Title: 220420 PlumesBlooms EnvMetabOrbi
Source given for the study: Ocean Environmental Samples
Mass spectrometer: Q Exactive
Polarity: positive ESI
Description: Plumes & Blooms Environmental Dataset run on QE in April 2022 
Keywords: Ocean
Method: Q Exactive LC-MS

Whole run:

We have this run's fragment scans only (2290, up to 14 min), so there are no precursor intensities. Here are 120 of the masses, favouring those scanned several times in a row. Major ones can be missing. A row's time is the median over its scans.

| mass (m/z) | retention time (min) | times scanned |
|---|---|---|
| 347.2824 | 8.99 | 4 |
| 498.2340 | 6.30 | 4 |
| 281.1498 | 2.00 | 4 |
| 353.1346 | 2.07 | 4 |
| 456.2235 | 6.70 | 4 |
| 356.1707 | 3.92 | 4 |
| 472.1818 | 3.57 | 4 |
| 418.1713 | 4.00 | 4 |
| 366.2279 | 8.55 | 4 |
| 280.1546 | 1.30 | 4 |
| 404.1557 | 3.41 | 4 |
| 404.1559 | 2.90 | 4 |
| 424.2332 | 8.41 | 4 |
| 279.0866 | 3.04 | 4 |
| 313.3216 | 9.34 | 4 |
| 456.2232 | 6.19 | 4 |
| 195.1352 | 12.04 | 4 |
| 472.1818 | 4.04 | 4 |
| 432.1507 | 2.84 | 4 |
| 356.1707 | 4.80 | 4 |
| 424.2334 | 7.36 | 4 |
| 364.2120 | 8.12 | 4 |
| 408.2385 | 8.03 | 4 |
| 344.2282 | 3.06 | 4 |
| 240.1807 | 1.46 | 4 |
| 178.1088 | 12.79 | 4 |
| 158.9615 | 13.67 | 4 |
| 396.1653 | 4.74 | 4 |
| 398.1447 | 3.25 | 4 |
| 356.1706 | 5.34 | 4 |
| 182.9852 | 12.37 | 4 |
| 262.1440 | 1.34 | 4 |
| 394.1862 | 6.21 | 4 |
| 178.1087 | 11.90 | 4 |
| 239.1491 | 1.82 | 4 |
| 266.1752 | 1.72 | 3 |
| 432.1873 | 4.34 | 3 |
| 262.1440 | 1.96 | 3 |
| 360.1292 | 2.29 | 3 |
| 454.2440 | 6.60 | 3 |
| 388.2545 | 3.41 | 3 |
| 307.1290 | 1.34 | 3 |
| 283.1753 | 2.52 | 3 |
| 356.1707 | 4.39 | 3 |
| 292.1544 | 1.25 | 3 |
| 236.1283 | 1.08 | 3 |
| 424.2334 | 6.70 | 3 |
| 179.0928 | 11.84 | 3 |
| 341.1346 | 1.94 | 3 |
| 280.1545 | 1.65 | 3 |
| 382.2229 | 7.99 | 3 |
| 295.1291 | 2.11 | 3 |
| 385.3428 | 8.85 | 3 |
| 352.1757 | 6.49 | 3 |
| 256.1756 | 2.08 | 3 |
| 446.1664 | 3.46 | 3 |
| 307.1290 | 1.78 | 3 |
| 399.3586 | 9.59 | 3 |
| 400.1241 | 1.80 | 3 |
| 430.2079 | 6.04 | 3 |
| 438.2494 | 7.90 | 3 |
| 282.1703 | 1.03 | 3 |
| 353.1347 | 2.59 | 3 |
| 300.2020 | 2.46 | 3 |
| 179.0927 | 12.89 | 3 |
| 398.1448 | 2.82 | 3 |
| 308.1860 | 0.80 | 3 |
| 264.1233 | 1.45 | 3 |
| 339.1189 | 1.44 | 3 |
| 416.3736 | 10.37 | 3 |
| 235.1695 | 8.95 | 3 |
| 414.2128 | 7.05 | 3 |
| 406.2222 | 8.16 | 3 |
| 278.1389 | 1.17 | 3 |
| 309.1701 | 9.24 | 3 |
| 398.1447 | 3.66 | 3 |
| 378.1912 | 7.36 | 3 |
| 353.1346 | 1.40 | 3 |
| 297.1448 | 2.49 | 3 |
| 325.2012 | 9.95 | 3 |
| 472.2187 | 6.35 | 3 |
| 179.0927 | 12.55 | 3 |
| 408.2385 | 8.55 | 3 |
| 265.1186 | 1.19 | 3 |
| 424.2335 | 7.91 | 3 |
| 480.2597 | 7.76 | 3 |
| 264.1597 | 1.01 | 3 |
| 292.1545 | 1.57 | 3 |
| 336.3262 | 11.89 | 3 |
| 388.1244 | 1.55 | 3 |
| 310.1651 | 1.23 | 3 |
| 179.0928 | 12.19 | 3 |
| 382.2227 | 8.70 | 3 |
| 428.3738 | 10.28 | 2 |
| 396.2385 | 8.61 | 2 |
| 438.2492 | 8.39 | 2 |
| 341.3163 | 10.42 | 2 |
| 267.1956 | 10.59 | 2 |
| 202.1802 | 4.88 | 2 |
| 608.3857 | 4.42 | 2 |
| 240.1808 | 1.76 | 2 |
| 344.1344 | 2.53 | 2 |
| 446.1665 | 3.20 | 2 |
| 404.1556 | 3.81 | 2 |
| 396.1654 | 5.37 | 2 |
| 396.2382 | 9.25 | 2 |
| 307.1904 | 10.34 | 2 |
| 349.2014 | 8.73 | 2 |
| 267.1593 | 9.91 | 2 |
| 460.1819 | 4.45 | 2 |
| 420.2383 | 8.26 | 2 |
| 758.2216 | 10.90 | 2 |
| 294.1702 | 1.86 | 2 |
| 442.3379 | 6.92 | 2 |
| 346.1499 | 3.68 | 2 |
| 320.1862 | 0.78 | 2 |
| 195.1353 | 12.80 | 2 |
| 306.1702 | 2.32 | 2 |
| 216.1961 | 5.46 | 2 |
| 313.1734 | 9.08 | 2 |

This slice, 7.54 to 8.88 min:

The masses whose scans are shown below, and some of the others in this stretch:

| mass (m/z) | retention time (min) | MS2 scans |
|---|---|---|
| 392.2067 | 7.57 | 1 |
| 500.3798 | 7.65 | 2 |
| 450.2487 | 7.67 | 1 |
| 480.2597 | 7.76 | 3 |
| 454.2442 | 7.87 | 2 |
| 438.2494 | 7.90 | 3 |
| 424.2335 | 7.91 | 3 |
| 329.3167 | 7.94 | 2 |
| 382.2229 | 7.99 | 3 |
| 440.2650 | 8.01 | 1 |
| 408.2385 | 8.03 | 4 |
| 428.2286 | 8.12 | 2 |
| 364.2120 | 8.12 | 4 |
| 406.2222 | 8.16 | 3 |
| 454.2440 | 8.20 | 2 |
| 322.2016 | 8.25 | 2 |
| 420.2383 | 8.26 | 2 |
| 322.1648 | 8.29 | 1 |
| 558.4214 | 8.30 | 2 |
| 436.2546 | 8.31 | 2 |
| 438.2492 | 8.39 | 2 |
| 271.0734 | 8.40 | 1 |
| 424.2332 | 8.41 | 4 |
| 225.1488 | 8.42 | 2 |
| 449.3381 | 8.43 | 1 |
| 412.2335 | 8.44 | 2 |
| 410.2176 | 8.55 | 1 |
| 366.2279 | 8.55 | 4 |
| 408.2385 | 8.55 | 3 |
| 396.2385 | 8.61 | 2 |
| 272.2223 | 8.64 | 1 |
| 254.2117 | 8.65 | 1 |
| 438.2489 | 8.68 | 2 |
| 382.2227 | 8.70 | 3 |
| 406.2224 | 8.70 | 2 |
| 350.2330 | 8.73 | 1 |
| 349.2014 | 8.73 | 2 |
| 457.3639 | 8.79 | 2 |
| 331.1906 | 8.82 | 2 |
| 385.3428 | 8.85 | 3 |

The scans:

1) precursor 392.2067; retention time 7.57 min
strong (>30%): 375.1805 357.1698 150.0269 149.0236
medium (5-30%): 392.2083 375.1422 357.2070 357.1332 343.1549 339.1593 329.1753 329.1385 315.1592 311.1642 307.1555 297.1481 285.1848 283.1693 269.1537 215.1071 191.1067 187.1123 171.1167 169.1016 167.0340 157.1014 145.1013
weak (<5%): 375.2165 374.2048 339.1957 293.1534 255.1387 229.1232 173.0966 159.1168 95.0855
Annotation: Ion C21H30NO6+, likely [M+NH4]+ of C21H26O6; structure open.
Assigned peaks: 95.0855 C7H11+; 145.1013 C11H13+; 149.0236 C8H5O3+; 157.1014 C12H13+; 159.1168 C12H15+; 167.0340 C8H7O4+; 169.1016 C13H13+; 171.1167 C13H15+; 173.0966 C12H13O+; 187.1123 C13H15O+; 191.1067 C12H15O2+; 215.1071 C14H15O2+; 229.1232 C15H17O2+; 255.1387 C17H19O2+; 269.1537 C18H21O2+; 283.1693 C19H23O2+; 285.1848 C19H25O2+; 293.1534 C20H21O2+; 297.1481 C19H21O3+; 311.1642 C20H23O3+; 315.1592 C19H23O4+ loss of C2H7NO2; 329.1385 C19H21O5+; 329.1753 C20H25O4+ loss of CH5NO2; 339.1593 C21H23O4+ loss of 2 H2O + NH3; 343.1549 C20H23O5+; 357.1698 C21H25O5+ loss of H2O + NH3; 375.1805 C21H27O6+ loss of NH3; 392.2083 precursor

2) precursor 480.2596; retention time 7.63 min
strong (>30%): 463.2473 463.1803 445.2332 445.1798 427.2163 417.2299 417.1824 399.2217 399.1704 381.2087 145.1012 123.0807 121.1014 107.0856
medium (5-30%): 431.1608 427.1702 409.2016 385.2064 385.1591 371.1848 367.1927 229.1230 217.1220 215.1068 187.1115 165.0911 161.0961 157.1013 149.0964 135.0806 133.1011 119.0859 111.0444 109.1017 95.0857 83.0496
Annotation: Ion C25H38NO8+, likely [M+NH4]+ of C25H34O8; structure open.
Assigned peaks: 83.0496 C5H7O+; 95.0857 C7H11+; 107.0856 C8H11+; 109.1017 C8H13+; 111.0444 C6H7O2+; 119.0859 C9H11+; 121.1014 C9H13+; 123.0807 C8H11O+; 133.1011 C10H13+; 135.0806 C9H11O+; 145.1012 C11H13+; 149.0964 C10H13O+; 157.1013 C12H13+; 161.0961 C11H13O+; 165.0911 C10H13O2+; 187.1115 C13H15O+; 215.1068 C14H15O2+; 217.1220 C14H17O2+; 229.1230 C15H17O2+; 371.1848 C22H27O5+; 409.2016 C25H29O5+

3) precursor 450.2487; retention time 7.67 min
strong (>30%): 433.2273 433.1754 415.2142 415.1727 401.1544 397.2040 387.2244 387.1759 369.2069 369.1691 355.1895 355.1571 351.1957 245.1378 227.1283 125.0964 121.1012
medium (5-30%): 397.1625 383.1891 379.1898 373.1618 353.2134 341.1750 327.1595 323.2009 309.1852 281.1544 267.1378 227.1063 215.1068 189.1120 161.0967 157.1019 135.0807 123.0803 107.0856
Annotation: Ion C24H36NO7+, likely [M+NH4]+ of C24H32O7; structure open.

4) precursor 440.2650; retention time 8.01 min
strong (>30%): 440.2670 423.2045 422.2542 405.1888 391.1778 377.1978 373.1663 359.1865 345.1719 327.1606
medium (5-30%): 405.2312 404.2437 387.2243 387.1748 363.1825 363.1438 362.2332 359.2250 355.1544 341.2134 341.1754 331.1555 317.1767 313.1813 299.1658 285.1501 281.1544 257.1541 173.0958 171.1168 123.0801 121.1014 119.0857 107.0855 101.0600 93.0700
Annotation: Ion formula probably C23H38NO7+.

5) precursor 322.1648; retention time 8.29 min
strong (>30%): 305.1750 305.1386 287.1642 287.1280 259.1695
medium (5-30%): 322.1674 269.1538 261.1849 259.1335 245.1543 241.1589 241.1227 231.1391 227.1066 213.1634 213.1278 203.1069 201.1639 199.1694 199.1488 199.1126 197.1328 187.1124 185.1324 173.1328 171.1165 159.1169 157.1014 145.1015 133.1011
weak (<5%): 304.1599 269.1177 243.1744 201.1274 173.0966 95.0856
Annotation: Ion C17H24NO5+, likely [M+NH4]+ of C17H20O5; structure open.

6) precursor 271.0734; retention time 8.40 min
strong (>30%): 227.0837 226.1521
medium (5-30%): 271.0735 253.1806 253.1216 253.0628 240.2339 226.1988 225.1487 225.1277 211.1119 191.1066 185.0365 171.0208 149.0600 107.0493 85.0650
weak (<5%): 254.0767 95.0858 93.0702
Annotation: Precursor loses H2O to 253.0628, CO2 to 227.0837. Fragments with one fitting formula: 107.0493 C7H7O+, 85.0650 C5H9O+.

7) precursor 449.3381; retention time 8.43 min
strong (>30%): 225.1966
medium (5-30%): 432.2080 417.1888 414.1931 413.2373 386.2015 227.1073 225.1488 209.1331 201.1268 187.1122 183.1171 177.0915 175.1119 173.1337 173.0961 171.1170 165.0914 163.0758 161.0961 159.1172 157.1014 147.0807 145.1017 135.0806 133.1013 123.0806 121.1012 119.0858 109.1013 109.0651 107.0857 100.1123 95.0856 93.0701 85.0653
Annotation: Ion formula probably C26H45N2O4+. A better scan would help confirm this.
Assigned peaks: 85.0653 C5H9O+; 93.0701 C7H9+; 95.0856 C7H11+; 100.1123 C6H14N+; 107.0857 C8H11+; 109.0651 C7H9O+; 109.1013 C8H13+; 119.0858 C9H11+; 121.1012 C9H13+; 123.0806 C8H11O+; 133.1013 C10H13+; 135.0806 C9H11O+; 145.1017 C11H13+; 147.0807 C10H11O+; 157.1014 C12H13+; 159.1172 C12H15+; 161.0961 C11H13O+; 163.0758 C10H11O2+; 165.0914 C10H13O2+; 171.1170 C13H15+; 173.0961 C12H13O+; 175.1119 C12H15O+; 177.0915 C11H13O2+; 183.1171 C14H15+; 187.1122 C13H15O+; 201.1268 C14H17O+; 209.1331 C16H17+; 225.1488 C13H21O3+; 225.1966 C13H25N2O+; 227.1073 C15H15O2+

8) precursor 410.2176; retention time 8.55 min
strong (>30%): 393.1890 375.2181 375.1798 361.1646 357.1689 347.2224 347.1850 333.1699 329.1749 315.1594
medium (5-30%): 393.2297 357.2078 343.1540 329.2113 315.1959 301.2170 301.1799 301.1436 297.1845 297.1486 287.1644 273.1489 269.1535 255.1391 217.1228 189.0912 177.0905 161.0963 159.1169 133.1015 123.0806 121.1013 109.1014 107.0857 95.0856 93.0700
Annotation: Ion C21H32NO7+, likely [M+NH4]+ of C21H28O7; structure open. A better scan would help confirm this.
Assigned peaks: 93.0700 C7H9+; 95.0856 C7H11+; 107.0857 C8H11+; 109.1014 C8H13+; 121.1013 C9H13+; 123.0806 C8H11O+; 133.1015 C10H13+; 159.1169 C12H15+; 161.0963 C11H13O+; 177.0905 C11H13O2+; 189.0912 C12H13O2+; 217.1228 C14H17O2+; 269.1535 C18H21O2+; 273.1489 C17H21O3+; 287.1644 C18H23O3+; 297.1486 C19H21O3+; 297.1845 C20H25O2+; 301.1436 C18H21O4+; 301.1799 C19H25O3+; 301.2170 C20H29O2+; 315.1594 C19H23O4+; 315.1959 C20H27O3+ loss of CH5NO4; 329.1749 C20H25O4+; 333.1699 C19H25O5+ loss of C2H7NO2; 343.1540 C20H23O5+; 347.1850 C20H27O5+ loss of CH5NO2; 361.1646 C20H25O6+; 375.1798 C21H27O6+ loss of H2O + NH3

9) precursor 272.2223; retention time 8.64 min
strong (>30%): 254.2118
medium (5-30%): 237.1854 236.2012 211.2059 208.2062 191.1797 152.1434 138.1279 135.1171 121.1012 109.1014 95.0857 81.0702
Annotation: Ion C15H30NO3+, likely [M+H]+ of C15H29NO3; structure open.
Assigned peaks: 81.0702 C6H9+; 95.0857 C7H11+; 109.1014 C8H13+; 121.1012 C9H13+; 135.1171 C10H15+; 138.1279 C9H16N+; 152.1434 C10H18N+; 191.1797 C14H23+; 208.2062 C14H26N+ loss of CH2O2 + H2O; 211.2059 C14H27O+ loss of CH3NO2; 236.2012 C15H26NO+ loss of 2 H2O; 237.1854 C15H25O2+ loss of H2O + NH3; 254.2118 C15H28NO2+ loss of H2O
Candidates for C15H29NO3 [M+H]+, with the chance of each: 15-amino-15-oxopentadecanoic acid, NC(=O)CCCCCCCCCCCCCC(=O)O (in silico) (0.16); something else (0.84)

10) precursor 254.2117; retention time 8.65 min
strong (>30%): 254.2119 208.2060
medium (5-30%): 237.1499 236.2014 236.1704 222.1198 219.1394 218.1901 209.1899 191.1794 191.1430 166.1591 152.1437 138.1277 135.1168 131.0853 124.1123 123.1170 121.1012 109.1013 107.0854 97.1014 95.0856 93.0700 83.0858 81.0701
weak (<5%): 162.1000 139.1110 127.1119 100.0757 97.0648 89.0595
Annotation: Appears at about the same time as scan 9, and the two masses fit one molecule, C15H29NO3, as [M+H]+ there and [M+H-H2O]+ here. The ion is then C15H28NO2+.
Assigned peaks: 81.0701 C6H9+; 83.0858 C6H11+; 93.0700 C7H9+; 95.0856 C7H11+; 97.0648 C6H9O+; 97.1014 C7H13+; 100.0757 C5H10NO+; 107.0854 C8H11+; 109.1013 C8H13+; 121.1012 C9H13+; 123.1170 C9H15+; 124.1123 C8H14N+; 127.1119 C8H15O+; 131.0853 C10H11+; 135.1168 C10H15+; 138.1277 C9H16N+; 139.1110 C9H15O+; 152.1437 C10H18N+; 166.1591 C11H20N+ loss of C4H8O2; 191.1430 C13H19O+; 191.1794 C14H23+ loss of CH5NO2; 208.2060 C14H26N+ loss of CH2O2; 209.1899 C14H25O+ loss of CH3NO; 218.1901 C15H24N+ loss of 2 H2O; 236.2014 C15H26NO+ loss of H2O; 254.2119 precursor

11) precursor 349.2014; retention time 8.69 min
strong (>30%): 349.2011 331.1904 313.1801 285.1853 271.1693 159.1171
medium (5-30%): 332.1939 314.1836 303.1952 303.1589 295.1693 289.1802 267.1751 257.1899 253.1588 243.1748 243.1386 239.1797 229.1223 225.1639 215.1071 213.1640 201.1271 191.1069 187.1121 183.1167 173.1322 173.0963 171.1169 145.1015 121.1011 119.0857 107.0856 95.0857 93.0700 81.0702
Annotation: Ion formula C20H29O5+; adduct and structure open.
Assigned peaks: 81.0702 C6H9+; 93.0700 C7H9+; 95.0857 C7H11+; 107.0856 C8H11+; 119.0857 C9H11+; 121.1011 C9H13+; 145.1015 C11H13+; 159.1171 C12H15+; 171.1169 C13H15+; 173.0963 C12H13O+; 173.1322 C13H17+; 183.1167 C14H15+; 187.1121 C13H15O+; 191.1069 C12H15O2+; 201.1271 C14H17O+; 213.1640 C16H21+; 215.1071 C14H15O2+; 225.1639 C17H21+; 229.1223 C15H17O2+; 239.1797 C18H23+; 243.1386 C16H19O2+; 243.1748 C17H23O+; 253.1588 C18H21O+; 257.1899 C18H25O+ loss of C2H4O4; 267.1751 C19H23O+; 271.1693 C18H23O2+ loss of C2H6O3; 285.1853 C19H25O2+ loss of CH2O2 + H2O; 289.1802 C18H25O3+ loss of C2H4O2; 295.1693 C20H23O2+ loss of 3 H2O; 303.1589 C18H23O4+ loss of C2H6O; 303.1952 C19H27O3+ loss of CH2O2; 313.1801 C20H25O3+ loss of 2 H2O; 331.1904 C20H27O4+ loss of H2O; 349.2011 precursor

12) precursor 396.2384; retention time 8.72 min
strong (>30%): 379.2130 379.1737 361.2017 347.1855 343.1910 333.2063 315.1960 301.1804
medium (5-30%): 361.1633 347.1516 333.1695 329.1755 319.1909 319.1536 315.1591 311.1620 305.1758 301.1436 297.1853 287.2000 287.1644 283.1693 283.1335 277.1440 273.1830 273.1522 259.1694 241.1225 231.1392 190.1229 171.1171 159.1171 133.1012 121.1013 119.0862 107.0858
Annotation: Ion C21H34NO6+, likely [M+NH4]+ of C21H30O6; structure open.
Assigned peaks: 107.0858 C8H11+; 119.0862 C9H11+; 121.1013 C9H13+; 133.1012 C10H13+; 159.1171 C12H15+; 171.1171 C13H15+; 190.1229 C12H16NO+; 231.1392 C15H19O2+; 259.1694 C17H23O2+; 277.1440 C16H21O4+; 283.1335 C18H19O3+; 283.1693 C19H23O2+; 287.1644 C18H23O3+; 297.1853 C20H25O2+; 301.1436 C18H21O4+; 301.1804 C19H25O3+; 305.1758 C18H25O4+ loss of C3H9NO2; 315.1591 C19H23O4+; 315.1960 C20H27O3+; 319.1536 C18H23O5+; 319.1909 C19H27O4+ loss of C2H7NO2; 329.1755 C20H25O4+; 333.1695 C19H25O5+; 333.2063 C20H29O4+ loss of CH5NO2; 343.1910 C21H27O4+ loss of 2 H2O + NH3; 347.1855 C20H27O5+; 361.2017 C21H29O5+ loss of H2O + NH3; 379.2130 C21H31O6+ loss of NH3

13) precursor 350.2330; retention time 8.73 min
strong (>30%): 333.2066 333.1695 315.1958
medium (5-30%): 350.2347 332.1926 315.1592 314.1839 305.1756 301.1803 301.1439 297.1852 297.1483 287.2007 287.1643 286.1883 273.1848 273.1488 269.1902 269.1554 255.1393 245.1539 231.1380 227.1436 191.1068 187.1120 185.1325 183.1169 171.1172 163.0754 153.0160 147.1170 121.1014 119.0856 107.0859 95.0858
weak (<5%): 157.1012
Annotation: Ion C20H32NO4+, likely [M+NH4]+ of C20H28O4; structure open.
Assigned peaks: 95.0858 C7H11+; 107.0859 C8H11+; 119.0856 C9H11+; 121.1014 C9H13+; 147.1170 C11H15+; 157.1012 C12H13+; 163.0754 C10H11O2+; 171.1172 C13H15+; 183.1169 C14H15+; 185.1325 C14H17+; 187.1120 C13H15O+; 191.1068 C12H15O2+; 231.1380 C15H19O2+; 245.1539 C16H21O2+; 255.1393 C17H19O2+; 269.1902 C19H25O+; 273.1488 C17H21O3+; 273.1848 C18H25O2+ loss of C2H7NO2; 287.1643 C18H23O3+; 287.2007 C19H27O2+ loss of CH5NO2; 297.1852 C20H25O2+ loss of 2 H2O + NH3; 301.1803 C19H25O3+; 305.1756 C18H25O4+ loss of C2H7N; 315.1958 C20H27O3+ loss of H2O + NH3; 333.2066 C20H29O4+ loss of NH3; 350.2347 precursor

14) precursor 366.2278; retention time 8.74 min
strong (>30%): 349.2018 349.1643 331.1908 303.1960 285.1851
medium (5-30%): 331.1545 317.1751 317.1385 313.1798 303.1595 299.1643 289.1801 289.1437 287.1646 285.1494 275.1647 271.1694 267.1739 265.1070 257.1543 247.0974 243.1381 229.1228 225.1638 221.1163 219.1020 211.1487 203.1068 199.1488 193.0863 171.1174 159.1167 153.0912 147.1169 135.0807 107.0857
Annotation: Ion C20H32NO5+, likely [M+NH4]+ of C20H28O5; structure open.
Assigned peaks: 107.0857 C8H11+; 135.0807 C9H11O+; 147.1169 C11H15+; 153.0912 C9H13O2+; 159.1167 C12H15+; 171.1174 C13H15+; 193.0863 C11H13O3+; 199.1488 C15H19+; 203.1068 C13H15O2+; 219.1020 C13H15O3+; 225.1638 C17H21+; 257.1543 C17H21O2+; 265.1070 C14H17O5+; 267.1739 C19H23O+; 271.1694 C18H23O2+; 275.1647 C17H23O3+ loss of C3H9NO2; 285.1494 C18H21O3+; 285.1851 C19H25O2+; 287.1646 C18H23O3+; 289.1437 C17H21O4+; 289.1801 C18H25O3+ loss of C2H7NO2; 299.1643 C19H23O3+; 303.1595 C18H23O4+; 303.1960 C19H27O3+ loss of CH5NO2; 313.1798 C20H25O3+ loss of 2 H2O + NH3; 317.1751 C19H25O4+; 331.1908 C20H27O4+ loss of H2O + NH3; 349.2018 C20H29O5+ loss of NH3

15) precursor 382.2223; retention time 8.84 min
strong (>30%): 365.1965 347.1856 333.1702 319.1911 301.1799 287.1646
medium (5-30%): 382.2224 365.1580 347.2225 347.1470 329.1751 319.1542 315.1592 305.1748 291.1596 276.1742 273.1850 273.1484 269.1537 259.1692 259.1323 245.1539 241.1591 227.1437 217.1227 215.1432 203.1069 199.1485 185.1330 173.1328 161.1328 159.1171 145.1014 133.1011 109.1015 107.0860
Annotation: Ion C20H32NO6+, likely [M+NH4]+ of C20H28O6; structure open.
Assigned peaks: 107.0860 C8H11+; 109.1015 C8H13+; 133.1011 C10H13+; 145.1014 C11H13+; 159.1171 C12H15+; 161.1328 C12H17+; 173.1328 C13H17+; 185.1330 C14H17+; 199.1485 C15H19+; 203.1069 C13H15O2+; 215.1432 C15H19O+; 217.1227 C14H17O2+; 241.1591 C17H21O+; 245.1539 C16H21O2+; 259.1692 C17H23O2+; 269.1537 C18H21O2+; 273.1484 C17H21O3+; 273.1850 C18H25O2+; 287.1646 C18H23O3+; 291.1596 C17H23O4+ loss of C3H9NO2; 301.1799 C19H25O3+; 305.1748 C18H25O4+ loss of C2H7NO2; 315.1592 C19H23O4+; 319.1542 C18H23O5+; 319.1911 C19H27O4+ loss of CH5NO2; 329.1751 C20H25O4+ loss of 2 H2O + NH3; 333.1702 C19H25O5+; 347.1856 C20H27O5+ loss of H2O + NH3; 365.1965 C20H29O6+ loss of NH3; 382.2224 precursor

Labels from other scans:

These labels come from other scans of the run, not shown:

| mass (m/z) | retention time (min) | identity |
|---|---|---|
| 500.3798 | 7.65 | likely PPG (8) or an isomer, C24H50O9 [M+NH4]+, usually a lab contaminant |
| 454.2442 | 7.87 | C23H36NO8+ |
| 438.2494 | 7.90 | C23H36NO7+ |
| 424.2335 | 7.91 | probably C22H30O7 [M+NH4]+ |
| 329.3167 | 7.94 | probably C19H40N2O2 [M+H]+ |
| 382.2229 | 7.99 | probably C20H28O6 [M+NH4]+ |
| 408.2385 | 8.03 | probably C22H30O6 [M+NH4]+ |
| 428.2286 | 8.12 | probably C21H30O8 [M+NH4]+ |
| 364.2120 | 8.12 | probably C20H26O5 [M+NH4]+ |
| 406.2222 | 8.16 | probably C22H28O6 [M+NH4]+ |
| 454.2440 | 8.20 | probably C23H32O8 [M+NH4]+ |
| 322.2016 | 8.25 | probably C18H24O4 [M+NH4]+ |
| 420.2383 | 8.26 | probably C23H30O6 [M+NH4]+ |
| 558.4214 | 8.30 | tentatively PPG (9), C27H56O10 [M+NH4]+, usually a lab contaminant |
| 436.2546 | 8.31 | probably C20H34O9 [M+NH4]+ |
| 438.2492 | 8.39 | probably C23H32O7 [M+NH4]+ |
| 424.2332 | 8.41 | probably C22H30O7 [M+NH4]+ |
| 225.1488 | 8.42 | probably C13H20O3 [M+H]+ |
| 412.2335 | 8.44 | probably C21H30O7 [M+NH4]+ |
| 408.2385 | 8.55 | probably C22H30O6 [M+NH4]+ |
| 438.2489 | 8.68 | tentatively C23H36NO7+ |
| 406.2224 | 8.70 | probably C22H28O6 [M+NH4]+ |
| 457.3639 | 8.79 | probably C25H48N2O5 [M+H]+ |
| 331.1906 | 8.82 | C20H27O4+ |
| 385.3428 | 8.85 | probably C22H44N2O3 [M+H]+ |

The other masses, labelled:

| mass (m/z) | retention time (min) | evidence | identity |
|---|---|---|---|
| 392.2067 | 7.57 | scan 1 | probably C21H26O6 [M+NH4]+ |
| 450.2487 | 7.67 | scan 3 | probably C24H32O7 [M+NH4]+ |
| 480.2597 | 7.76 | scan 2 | probably C25H34O8 [M+NH4]+ |
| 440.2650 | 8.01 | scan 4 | tentatively C23H38NO7+ |
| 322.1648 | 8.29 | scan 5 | probably C17H20O5 [M+NH4]+ |
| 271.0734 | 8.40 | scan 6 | not assigned |
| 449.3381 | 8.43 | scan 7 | tentatively C26H45N2O4+ |
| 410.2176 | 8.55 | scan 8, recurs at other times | probably C21H28O7 [M+NH4]+ (perhaps background, or a peak's tail) |
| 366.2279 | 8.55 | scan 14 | probably C20H28O5 [M+NH4]+ |
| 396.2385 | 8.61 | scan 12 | probably C21H30O6 [M+NH4]+ |
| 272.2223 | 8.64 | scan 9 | probably C15H29NO3 [M+H]+ |
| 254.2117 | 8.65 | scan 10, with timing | probably [M+H-H2O]+ of the molecule that gives 272.2223 (C15H29NO3) |
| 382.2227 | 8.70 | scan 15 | probably C20H28O6 [M+NH4]+ |
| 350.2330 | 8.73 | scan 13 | probably C20H28O4 [M+NH4]+ |
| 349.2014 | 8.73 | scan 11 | C20H29O5+ |

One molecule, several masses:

- At 8.64 min, 2 masses probably come from one molecule, C15H29NO3: 272.2223 [M+H]+ and 254.2117 [M+H-H2O]+.